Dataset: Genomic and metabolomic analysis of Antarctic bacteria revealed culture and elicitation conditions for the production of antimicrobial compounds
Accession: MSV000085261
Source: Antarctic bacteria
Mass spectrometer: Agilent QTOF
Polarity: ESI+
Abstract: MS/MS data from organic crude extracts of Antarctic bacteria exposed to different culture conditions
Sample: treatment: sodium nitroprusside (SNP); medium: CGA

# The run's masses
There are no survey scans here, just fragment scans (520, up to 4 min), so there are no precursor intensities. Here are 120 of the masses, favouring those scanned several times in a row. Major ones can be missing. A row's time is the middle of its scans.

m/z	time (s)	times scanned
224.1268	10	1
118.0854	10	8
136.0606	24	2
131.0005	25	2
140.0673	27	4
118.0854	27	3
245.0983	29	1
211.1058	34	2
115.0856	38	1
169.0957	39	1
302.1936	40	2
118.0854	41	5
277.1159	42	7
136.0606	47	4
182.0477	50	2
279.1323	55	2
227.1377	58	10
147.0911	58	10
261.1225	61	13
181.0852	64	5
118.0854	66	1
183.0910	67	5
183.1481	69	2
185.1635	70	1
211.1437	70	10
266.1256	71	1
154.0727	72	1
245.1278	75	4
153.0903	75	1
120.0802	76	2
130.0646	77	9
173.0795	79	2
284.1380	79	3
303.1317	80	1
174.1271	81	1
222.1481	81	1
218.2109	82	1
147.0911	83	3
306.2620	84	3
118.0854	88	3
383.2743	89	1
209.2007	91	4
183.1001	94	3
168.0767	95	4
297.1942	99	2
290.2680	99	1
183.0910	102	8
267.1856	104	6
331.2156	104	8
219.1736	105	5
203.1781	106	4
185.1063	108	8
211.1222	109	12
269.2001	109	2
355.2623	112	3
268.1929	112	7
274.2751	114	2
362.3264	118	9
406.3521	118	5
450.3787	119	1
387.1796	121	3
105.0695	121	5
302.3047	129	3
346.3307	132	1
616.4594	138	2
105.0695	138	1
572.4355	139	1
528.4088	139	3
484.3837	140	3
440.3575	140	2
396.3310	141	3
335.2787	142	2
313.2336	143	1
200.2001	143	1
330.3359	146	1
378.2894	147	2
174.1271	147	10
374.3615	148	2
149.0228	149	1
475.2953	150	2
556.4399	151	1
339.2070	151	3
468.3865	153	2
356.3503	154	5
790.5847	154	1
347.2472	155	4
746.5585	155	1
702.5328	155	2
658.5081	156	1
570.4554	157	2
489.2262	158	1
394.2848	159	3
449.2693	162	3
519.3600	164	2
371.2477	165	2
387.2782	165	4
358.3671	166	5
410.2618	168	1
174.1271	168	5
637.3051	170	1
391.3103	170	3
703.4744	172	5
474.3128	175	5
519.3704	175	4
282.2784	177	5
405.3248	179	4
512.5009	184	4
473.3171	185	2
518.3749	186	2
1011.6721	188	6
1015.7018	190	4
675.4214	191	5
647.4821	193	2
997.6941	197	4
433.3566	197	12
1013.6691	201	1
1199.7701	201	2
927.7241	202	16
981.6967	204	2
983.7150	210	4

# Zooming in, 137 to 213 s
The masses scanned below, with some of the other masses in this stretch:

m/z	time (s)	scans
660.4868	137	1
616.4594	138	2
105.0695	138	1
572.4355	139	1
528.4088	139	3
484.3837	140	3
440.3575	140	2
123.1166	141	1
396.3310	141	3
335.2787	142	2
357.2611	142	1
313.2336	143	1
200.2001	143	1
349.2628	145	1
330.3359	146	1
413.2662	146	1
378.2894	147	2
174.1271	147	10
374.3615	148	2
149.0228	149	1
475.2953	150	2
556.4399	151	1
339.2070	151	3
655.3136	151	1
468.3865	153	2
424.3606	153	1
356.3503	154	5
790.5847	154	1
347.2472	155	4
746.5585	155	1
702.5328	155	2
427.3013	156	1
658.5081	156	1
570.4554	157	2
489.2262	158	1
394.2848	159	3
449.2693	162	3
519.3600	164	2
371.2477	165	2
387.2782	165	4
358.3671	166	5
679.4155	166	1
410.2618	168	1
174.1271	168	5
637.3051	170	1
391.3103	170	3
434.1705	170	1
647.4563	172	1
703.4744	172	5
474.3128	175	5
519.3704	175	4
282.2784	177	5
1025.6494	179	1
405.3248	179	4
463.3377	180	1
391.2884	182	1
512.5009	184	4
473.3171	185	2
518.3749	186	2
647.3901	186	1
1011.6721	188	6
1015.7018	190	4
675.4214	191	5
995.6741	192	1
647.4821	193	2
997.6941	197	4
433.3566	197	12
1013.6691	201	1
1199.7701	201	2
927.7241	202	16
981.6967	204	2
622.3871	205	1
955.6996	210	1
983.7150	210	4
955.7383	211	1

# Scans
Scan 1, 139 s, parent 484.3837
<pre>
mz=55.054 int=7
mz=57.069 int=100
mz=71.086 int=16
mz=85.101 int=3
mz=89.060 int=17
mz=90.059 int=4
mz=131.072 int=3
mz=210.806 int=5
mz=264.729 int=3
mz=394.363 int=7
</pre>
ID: C24H54NO8+; most likely C24H50O8 as [M+NH4]+. No structure assigned. (p = 0.89). Likely class: Organooxygen compounds.
Peak assignments:
55.054 C4H7+
57.069 C4H9+
71.086 C5H11+
89.060 C4H9O2+
Possible structures for C24H50O8 [M+NH4]+ (probability):
CCCCCCCCCCOCCOCCOCCOCCOCCOCCOCCO, p=50%
CC(C)CCCCCCCOCCOCCOCCOCCOCCOCCOCCO, p=5%
CCCCCCCCOCCOCCOCCOCCOCCOCCOCCOCC, p=4%
none of these, p=41%

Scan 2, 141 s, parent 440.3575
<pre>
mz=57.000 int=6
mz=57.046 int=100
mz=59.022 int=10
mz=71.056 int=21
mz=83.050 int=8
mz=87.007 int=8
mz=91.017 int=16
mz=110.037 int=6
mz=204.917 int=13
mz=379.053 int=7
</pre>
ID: Best ion formula, uncertain: C22H50NO7+. A better scan would help confirm this. Much of the strong signal is not assigned to this ion.

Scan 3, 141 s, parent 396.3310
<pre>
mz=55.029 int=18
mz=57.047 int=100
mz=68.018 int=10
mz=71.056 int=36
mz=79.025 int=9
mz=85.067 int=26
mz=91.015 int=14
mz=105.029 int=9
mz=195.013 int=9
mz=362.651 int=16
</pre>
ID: Best ion formula, uncertain: C20H46NO6+. A better scan would help confirm this. Much of the strong signal is not assigned to this ion.

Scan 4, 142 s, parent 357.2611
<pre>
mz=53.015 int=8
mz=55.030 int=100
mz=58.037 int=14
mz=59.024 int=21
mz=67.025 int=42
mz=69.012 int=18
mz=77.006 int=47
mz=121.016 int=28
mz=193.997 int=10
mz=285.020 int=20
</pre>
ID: Best ion formula, uncertain: C20H37O5+. A better scan would help confirm this. Much of the strong signal is not assigned to this ion.

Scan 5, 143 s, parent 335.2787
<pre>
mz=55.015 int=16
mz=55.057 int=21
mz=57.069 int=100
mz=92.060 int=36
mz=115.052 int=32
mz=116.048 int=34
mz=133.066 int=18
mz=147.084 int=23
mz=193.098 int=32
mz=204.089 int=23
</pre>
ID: Best ion formula, uncertain: C18H39O5+. A better scan would help confirm this.

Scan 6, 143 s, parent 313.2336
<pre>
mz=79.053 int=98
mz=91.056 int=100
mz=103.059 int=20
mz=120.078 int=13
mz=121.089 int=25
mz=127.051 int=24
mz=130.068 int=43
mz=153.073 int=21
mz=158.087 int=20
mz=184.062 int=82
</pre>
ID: Best ion formula, uncertain: C18H33O4+. A better scan would help confirm this. Much of the strong signal is not assigned to this ion.

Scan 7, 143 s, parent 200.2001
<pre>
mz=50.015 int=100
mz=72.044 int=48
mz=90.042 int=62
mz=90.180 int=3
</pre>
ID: C12H26NO+; most likely C12H25NO as [M+H]+. No structure assigned.

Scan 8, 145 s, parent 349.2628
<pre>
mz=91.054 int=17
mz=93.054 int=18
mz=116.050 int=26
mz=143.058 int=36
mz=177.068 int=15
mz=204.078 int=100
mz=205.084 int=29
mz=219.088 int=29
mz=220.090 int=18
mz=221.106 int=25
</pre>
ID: C24H33N2+; most likely C24H32N2 as [M+H]+. No structure assigned. Much of the strong signal is not assigned to this ion.

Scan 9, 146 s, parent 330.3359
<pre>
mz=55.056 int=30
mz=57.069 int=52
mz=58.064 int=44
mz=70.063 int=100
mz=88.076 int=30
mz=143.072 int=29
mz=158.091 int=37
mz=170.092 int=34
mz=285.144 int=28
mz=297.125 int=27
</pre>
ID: Best ion formula, uncertain: C20H44NO2+. Much of the strong signal is not assigned to this ion.

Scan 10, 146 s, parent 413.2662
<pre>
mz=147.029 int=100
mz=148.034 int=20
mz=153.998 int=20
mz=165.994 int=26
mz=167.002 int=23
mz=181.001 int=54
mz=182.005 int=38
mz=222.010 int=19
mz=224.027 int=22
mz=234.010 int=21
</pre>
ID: Best ion formula, uncertain: C24H38NaO4+. Another ion of the same compound would help confirm this. Much of the strong signal is not assigned to this ion.

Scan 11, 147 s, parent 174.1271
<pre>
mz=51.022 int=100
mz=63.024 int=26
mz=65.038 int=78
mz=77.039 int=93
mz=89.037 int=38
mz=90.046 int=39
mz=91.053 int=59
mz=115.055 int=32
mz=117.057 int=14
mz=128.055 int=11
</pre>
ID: [M+H]+ of C12H15N; best candidate, uncertain: 2,2,4-Trimethyl-1,2-dihydroquinoline, CC1=CC(C)(C)Nc2ccccc21. (p = 0.56).
Peak assignments:
51.022 C4H3+
63.024 C5H3+
65.038 C5H5+
77.039 C6H5+ loss of C6H11N
89.037 C7H5+ loss of C5H11N
91.053 C7H7+ loss of C5H9N
115.055 C9H7+ loss of C3H9N
Possible structures for C12H15N [M+H]+ (probability):
2,2,4-Trimethyl-1,2-dihydroquinoline, CC1=CC(C)(C)Nc2ccccc21, p=56%
none of these, p=44%

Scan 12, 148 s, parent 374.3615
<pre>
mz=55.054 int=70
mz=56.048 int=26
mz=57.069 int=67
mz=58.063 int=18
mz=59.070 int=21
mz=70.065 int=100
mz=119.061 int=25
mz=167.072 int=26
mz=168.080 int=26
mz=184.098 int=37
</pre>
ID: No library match. Formula candidates: C22H48NO3+ 0.39. By mass alone: 70.065 C4H8N+, 57.069 C4H9+, 56.048 C3H6N+, 55.054 C4H7+. Often a marker: 70.065 (proline immonium); isomers are possible.

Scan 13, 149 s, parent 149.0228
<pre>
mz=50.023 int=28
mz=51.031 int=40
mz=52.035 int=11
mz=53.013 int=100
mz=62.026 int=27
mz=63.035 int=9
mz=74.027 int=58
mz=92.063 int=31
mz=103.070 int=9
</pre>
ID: Best ion formula, uncertain: C8H5O3+. Much of the strong signal is not assigned to this ion.

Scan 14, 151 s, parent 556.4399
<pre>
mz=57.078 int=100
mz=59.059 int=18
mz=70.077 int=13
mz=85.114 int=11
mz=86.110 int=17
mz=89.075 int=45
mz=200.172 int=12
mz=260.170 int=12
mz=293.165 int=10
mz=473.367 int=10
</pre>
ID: Best ion formula, uncertain: C28H62NO9+. A better scan would help confirm this. Much of the strong signal is not assigned to this ion.

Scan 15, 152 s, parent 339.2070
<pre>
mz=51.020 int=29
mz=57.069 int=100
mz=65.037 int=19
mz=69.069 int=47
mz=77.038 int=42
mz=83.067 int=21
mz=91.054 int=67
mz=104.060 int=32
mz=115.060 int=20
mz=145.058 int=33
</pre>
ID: Best ion formula, uncertain: C21H27N2O2+. A better scan would help confirm this. (p = 0.76).
Peak assignments:
57.069 C4H9+
65.037 C5H5+
69.069 C5H9+
77.038 C6H5+
91.054 C7H7+

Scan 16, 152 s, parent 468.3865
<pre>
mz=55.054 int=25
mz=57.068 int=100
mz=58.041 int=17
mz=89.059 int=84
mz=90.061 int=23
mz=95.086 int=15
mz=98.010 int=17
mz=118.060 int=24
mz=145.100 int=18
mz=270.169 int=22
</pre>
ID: Best ion formula, uncertain: C24H54NO7+. A better scan would help confirm this. (p = 0.73).
Peak assignments:
55.054 C4H7+
57.068 C4H9+
95.086 C7H11+
145.100 C11H13+
Possible structures for C24H50O7 [M+NH4]+ (probability):
Hexaethylene glycol monododecyl ether, CCCCCCCCCCCCOCCOCCOCCOCCOCCOCCO, p=24%
CCCCCCCCCCCCCOCC(O)COCCOCCOCCOCCO, p=3%
none of these, p=73%

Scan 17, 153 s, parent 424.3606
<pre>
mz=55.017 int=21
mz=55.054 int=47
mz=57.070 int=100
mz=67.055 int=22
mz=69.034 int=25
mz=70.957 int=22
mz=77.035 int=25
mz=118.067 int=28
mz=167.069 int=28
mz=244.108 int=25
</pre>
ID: The ion is C22H50NO6+. A better scan would help confirm this.

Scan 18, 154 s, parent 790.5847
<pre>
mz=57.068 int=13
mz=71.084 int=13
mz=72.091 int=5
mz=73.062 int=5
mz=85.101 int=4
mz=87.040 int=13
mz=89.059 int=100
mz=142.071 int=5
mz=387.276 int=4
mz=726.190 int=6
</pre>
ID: C39H84NO14+; most likely C39H80O14 as [M+NH4]+. No structure assigned. (p = 0.75).
Peak assignments:
71.084 C5H11+
85.101 C6H13+
89.059 C4H9O2+
Possible structures for C39H80O14 [M+NH4]+ (probability):
CCCCCCCCCCCCCOCCOCCOCCOCCOCCOCCOCCOCCOCCOCCOCCOCCOCCO, p=44%
none of these, p=56%

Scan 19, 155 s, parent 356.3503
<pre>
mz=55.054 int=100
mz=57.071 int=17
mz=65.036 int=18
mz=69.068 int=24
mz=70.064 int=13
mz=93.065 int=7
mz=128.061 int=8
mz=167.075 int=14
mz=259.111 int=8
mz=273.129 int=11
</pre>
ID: Best ion formula, uncertain: C22H46NO2+. (p = 0.69).
Peak assignments:
55.054 C4H7+
57.071 C4H9+
70.064 C4H8N+

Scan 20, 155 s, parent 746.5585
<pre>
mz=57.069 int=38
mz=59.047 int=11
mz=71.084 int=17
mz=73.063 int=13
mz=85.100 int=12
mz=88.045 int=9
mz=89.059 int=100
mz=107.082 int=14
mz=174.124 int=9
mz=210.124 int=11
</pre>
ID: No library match. No confident formula. By mass alone: 89.059 C4H9O2+, 85.100 C6H13+, 71.084 C5H11+, 57.069 C4H9+. Often a marker: 89.059 (polyethylene glycol unit); isomers are possible.

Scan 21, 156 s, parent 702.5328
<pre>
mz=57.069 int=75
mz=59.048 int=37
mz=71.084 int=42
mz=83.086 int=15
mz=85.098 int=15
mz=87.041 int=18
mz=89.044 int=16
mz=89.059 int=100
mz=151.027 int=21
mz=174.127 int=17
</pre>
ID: Best ion formula, uncertain: C35H76NO12+. (p = 0.65).
Peak assignments:
57.069 C4H9+
59.048 C3H7O+
71.084 C5H11+
83.086 C6H11+
89.059 C4H9O2+
174.127 C12H16N+

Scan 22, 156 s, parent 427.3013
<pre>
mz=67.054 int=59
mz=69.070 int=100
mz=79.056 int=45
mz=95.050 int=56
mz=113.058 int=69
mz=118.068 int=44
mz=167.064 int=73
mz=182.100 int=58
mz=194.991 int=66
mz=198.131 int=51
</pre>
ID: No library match. No confident formula. By mass alone: 95.050 C6H7O+, 69.070 C5H9+.

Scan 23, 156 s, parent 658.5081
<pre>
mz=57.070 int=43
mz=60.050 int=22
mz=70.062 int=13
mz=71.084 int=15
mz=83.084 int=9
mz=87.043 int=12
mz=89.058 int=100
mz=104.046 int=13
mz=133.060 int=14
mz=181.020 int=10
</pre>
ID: C33H72NO11+; most likely C33H68O11 as [M+NH4]+. No structure assigned. (p = 0.92). Likely class: Organooxygen compounds. A better scan would help confirm this.
Peak assignments:
57.070 C4H9+
71.084 C5H11+
83.084 C6H11+
87.043 C4H7O2+
89.058 C4H9O2+
Possible structures for C33H68O11 [M+NH4]+ (probability):
C13-Alcohol-10-ethoxylate, CCCCCCCCCCCCCOCCOCCOCCOCCOCCOCCOCCOCCOCCOCCO, p=47%
CC(C)CCCCCCCCCCOCCOCCOCCOCCOCCOCCOCCOCCOCCOCCO, p=5%
none of these, p=48%

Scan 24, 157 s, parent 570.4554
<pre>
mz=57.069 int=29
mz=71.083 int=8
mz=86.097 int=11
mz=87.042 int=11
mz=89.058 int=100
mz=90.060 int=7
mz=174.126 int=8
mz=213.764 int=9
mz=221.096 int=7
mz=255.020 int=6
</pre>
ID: Best ion formula, uncertain: C29H64NO9+. (p = 0.58).
Peak assignments:
57.069 C4H9+
87.042 C4H7O2+
89.058 C4H9O2+
174.126 C12H16N+
Possible structures for C29H60O9 [M+NH4]+ (probability):
CCCCCCCCCCCCCOCCOCCOCCOCCOCCOCCOCCOCCO, p=20%
none of these, p=80%

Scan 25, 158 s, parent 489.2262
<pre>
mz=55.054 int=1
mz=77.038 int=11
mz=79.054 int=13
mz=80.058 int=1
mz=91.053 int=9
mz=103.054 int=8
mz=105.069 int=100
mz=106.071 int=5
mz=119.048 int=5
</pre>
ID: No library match. Formula candidates: C30H33O6+ 0.42; C21H38NaO11+ 0.10. By mass alone: 79.054 C6H7+.

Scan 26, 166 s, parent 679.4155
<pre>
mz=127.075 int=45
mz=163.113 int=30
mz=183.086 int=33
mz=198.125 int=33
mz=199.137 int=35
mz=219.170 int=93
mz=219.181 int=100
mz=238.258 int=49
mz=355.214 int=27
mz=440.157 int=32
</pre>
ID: The ion is C39H60NaO8+. Another ion of the same compound would help confirm this.

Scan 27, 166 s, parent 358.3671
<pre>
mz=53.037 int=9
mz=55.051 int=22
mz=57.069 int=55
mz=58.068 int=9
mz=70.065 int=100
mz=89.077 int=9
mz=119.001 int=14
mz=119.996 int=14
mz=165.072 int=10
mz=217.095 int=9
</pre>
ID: C22H48NO2+; most likely C22H47NO2 as [M+H]+. No structure assigned. (p = 0.84). Likely class: Fatty Acyls.
Peak assignments:
53.037 C4H5+
57.069 C4H9+
70.065 C4H8N+

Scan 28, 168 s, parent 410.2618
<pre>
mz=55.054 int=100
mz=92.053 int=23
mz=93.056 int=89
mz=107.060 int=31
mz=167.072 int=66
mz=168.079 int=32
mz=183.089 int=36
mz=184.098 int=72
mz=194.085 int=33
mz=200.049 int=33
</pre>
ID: Best ion formula, uncertain: C25H36N3S+. (p = 0.78).
Peak assignments:
55.054 C4H7+
92.053 C3H10NS+
107.060 C6H7N2+
168.079 C12H10N+
183.089 C12H11N2+

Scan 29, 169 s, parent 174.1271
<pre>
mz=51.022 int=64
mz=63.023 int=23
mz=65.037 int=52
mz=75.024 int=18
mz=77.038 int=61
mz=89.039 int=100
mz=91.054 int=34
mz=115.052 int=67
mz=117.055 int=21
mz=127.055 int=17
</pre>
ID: [M+H]+ of C12H15N; best candidate, uncertain: 2,2,4-Trimethyl-1,2-dihydroquinoline, CC1=CC(C)(C)Nc2ccccc21. (p = 0.55).
Peak assignments:
51.022 C4H3+
63.023 C5H3+
65.037 C5H5+
77.038 C6H5+ loss of C6H11N
89.039 C7H5+ loss of C5H11N
91.054 C7H7+ loss of C5H9N
Possible structures for C12H15N [M+H]+ (probability):
2,2,4-Trimethyl-1,2-dihydroquinoline, CC1=CC(C)(C)Nc2ccccc21, p=55%
none of these, p=45%

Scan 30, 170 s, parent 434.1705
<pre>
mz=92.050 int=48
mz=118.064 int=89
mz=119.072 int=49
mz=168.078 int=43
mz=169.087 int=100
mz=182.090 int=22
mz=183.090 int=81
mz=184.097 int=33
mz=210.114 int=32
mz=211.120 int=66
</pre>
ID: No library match. Formula candidates: C24H24N3O5+ 0.20. By mass alone: 92.050 C6H6N+.

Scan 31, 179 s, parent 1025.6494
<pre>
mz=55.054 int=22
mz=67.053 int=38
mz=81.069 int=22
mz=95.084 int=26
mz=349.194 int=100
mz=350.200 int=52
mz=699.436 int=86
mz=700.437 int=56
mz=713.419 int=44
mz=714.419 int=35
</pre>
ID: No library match. No confident formula. By mass alone: 55.054 C4H7+.

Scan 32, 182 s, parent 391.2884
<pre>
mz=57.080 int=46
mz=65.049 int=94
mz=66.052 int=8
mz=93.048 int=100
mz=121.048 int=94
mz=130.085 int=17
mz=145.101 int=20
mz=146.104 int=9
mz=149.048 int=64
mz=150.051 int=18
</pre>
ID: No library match. No confident formula. By mass alone: 145.101 C11H13+.

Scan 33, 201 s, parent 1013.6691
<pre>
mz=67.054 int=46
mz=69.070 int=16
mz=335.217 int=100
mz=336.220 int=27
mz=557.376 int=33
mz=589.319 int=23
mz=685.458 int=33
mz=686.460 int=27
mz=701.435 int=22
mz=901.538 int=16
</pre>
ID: Best ion formula, uncertain: C57H98KO12+. Another ion of the same compound would help confirm this. (p = 0.75).
Peak assignments:
67.054 C5H7+
69.070 C5H9+
589.319 C29H49O12+
685.458 C36H70KO9+
701.435 C39H66KO8+
901.538 C49H82KO12+

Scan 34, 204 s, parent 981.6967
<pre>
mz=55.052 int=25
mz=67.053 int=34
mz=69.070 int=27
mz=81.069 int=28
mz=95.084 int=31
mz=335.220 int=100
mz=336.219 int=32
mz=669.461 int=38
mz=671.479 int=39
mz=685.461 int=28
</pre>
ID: Best ion formula, uncertain: C57H98NaO11+.
Peak assignments:
67.053 C5H7+
69.070 C5H9+
81.069 C6H9+
671.479 C39H68NaO7+

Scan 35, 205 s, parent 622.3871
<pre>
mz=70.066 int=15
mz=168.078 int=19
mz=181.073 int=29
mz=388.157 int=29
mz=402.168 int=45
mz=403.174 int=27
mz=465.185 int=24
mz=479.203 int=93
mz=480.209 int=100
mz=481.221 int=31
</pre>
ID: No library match. No confident formula. By mass alone: 70.066 C4H8N+. Often a marker: 70.066 (proline immonium); isomers are possible.

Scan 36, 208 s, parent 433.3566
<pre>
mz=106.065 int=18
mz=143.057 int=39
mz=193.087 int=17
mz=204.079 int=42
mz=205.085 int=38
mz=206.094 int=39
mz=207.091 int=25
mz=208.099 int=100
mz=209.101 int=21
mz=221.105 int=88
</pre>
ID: C30H45N2+; most likely C30H44N2 as [M+H]+. No structure assigned. (p = 0.87).
Peak assignments:
106.065 C7H8N+
204.079 C15H10N+
206.094 C15H12N+
207.091 C14H11N2+
221.105 C15H13N2+

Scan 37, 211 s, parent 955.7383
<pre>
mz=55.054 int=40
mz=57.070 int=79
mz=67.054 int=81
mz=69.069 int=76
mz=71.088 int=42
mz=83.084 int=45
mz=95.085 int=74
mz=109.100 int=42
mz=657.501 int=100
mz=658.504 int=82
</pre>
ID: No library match. No confident formula. By mass alone: 69.069 C5H9+, 67.054 C5H7+, 57.070 C4H9+, 55.054 C4H7+.

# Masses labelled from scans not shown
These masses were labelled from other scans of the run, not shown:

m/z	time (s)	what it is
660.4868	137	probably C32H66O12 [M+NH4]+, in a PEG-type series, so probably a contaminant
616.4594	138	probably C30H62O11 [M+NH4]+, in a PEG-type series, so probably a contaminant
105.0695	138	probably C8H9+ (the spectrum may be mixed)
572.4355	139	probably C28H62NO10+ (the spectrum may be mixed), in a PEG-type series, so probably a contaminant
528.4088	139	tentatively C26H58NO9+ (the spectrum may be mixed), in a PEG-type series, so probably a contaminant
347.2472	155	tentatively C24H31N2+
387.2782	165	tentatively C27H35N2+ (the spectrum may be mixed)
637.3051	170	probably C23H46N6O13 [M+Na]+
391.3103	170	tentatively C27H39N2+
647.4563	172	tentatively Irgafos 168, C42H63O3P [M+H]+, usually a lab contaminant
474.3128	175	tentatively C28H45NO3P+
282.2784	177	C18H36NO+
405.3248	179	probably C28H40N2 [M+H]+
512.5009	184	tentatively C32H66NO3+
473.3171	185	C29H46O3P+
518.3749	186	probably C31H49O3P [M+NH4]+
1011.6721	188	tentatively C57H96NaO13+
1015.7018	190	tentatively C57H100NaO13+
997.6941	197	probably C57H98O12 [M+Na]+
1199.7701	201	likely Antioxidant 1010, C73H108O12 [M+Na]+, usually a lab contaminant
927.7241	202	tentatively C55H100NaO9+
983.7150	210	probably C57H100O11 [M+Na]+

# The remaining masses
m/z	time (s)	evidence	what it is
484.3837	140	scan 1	probably C24H50O8 [M+NH4]+, in a PEG-type series, so probably a contaminant
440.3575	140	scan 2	tentatively C22H50NO7+ (the spectrum may be mixed), in a PEG-type series, so probably a contaminant
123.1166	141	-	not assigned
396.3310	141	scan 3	tentatively C20H46NO6+ (the spectrum may be mixed), in a PEG-type series, so probably a contaminant
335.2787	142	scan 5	tentatively C18H39O5+
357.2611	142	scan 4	tentatively C20H37O5+ (the spectrum may be mixed)
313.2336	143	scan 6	tentatively C18H33O4+ (the spectrum may be mixed)
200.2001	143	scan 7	probably C12H25NO [M+H]+
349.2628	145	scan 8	probably C24H32N2 [M+H]+ (the spectrum may be mixed)
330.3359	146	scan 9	tentatively C20H44NO2+ (the spectrum may be mixed)
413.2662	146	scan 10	tentatively C24H38NaO4+ (the spectrum may be mixed)
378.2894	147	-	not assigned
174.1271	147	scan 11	tentatively 2,2,4-Trimethyl-1,2-dihydroquinoline, C12H15N [M+H]+, usually a lab contaminant
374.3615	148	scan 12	not assigned
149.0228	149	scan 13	tentatively C8H5O3+ (the spectrum may be mixed)
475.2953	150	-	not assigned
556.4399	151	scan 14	tentatively C28H62NO9+ (the spectrum may be mixed)
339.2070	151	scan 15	tentatively C21H27N2O2+
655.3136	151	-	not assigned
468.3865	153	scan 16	tentatively C24H54NO7+
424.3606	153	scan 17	probably C22H50NO6+
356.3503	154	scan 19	tentatively C22H46NO2+
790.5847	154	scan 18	probably C39H80O14 [M+NH4]+
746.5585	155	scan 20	not assigned
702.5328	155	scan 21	tentatively C35H76NO12+
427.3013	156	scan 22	not assigned
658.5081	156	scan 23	probably C33H68O11 [M+NH4]+
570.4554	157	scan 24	tentatively C29H64NO9+
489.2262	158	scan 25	not assigned
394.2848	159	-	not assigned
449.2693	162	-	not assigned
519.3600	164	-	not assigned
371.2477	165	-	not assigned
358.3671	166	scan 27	probably C22H47NO2 [M+H]+
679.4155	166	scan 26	probably C39H60NaO8+
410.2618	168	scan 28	tentatively C25H36N3S+
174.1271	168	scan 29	tentatively 2,2,4-Trimethyl-1,2-dihydroquinoline, C12H15N [M+H]+, usually a lab contaminant
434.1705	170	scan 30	not assigned
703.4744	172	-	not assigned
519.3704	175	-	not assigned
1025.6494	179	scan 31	not assigned
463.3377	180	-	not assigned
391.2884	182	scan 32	not assigned
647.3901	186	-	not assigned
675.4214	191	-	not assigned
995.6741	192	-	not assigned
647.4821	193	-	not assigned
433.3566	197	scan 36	probably C30H44N2 [M+H]+
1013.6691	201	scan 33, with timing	probably [M+K]+ of the molecule that gives 997.6941 (C57H98O12)
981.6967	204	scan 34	tentatively C57H98NaO11+
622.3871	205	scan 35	not assigned
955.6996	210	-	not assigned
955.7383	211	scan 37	not assigned

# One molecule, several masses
- At 197 s, 2 masses probably come from one molecule, C57H98O12: 997.6941 [M+Na]+ and 1013.6691 [M+K]+.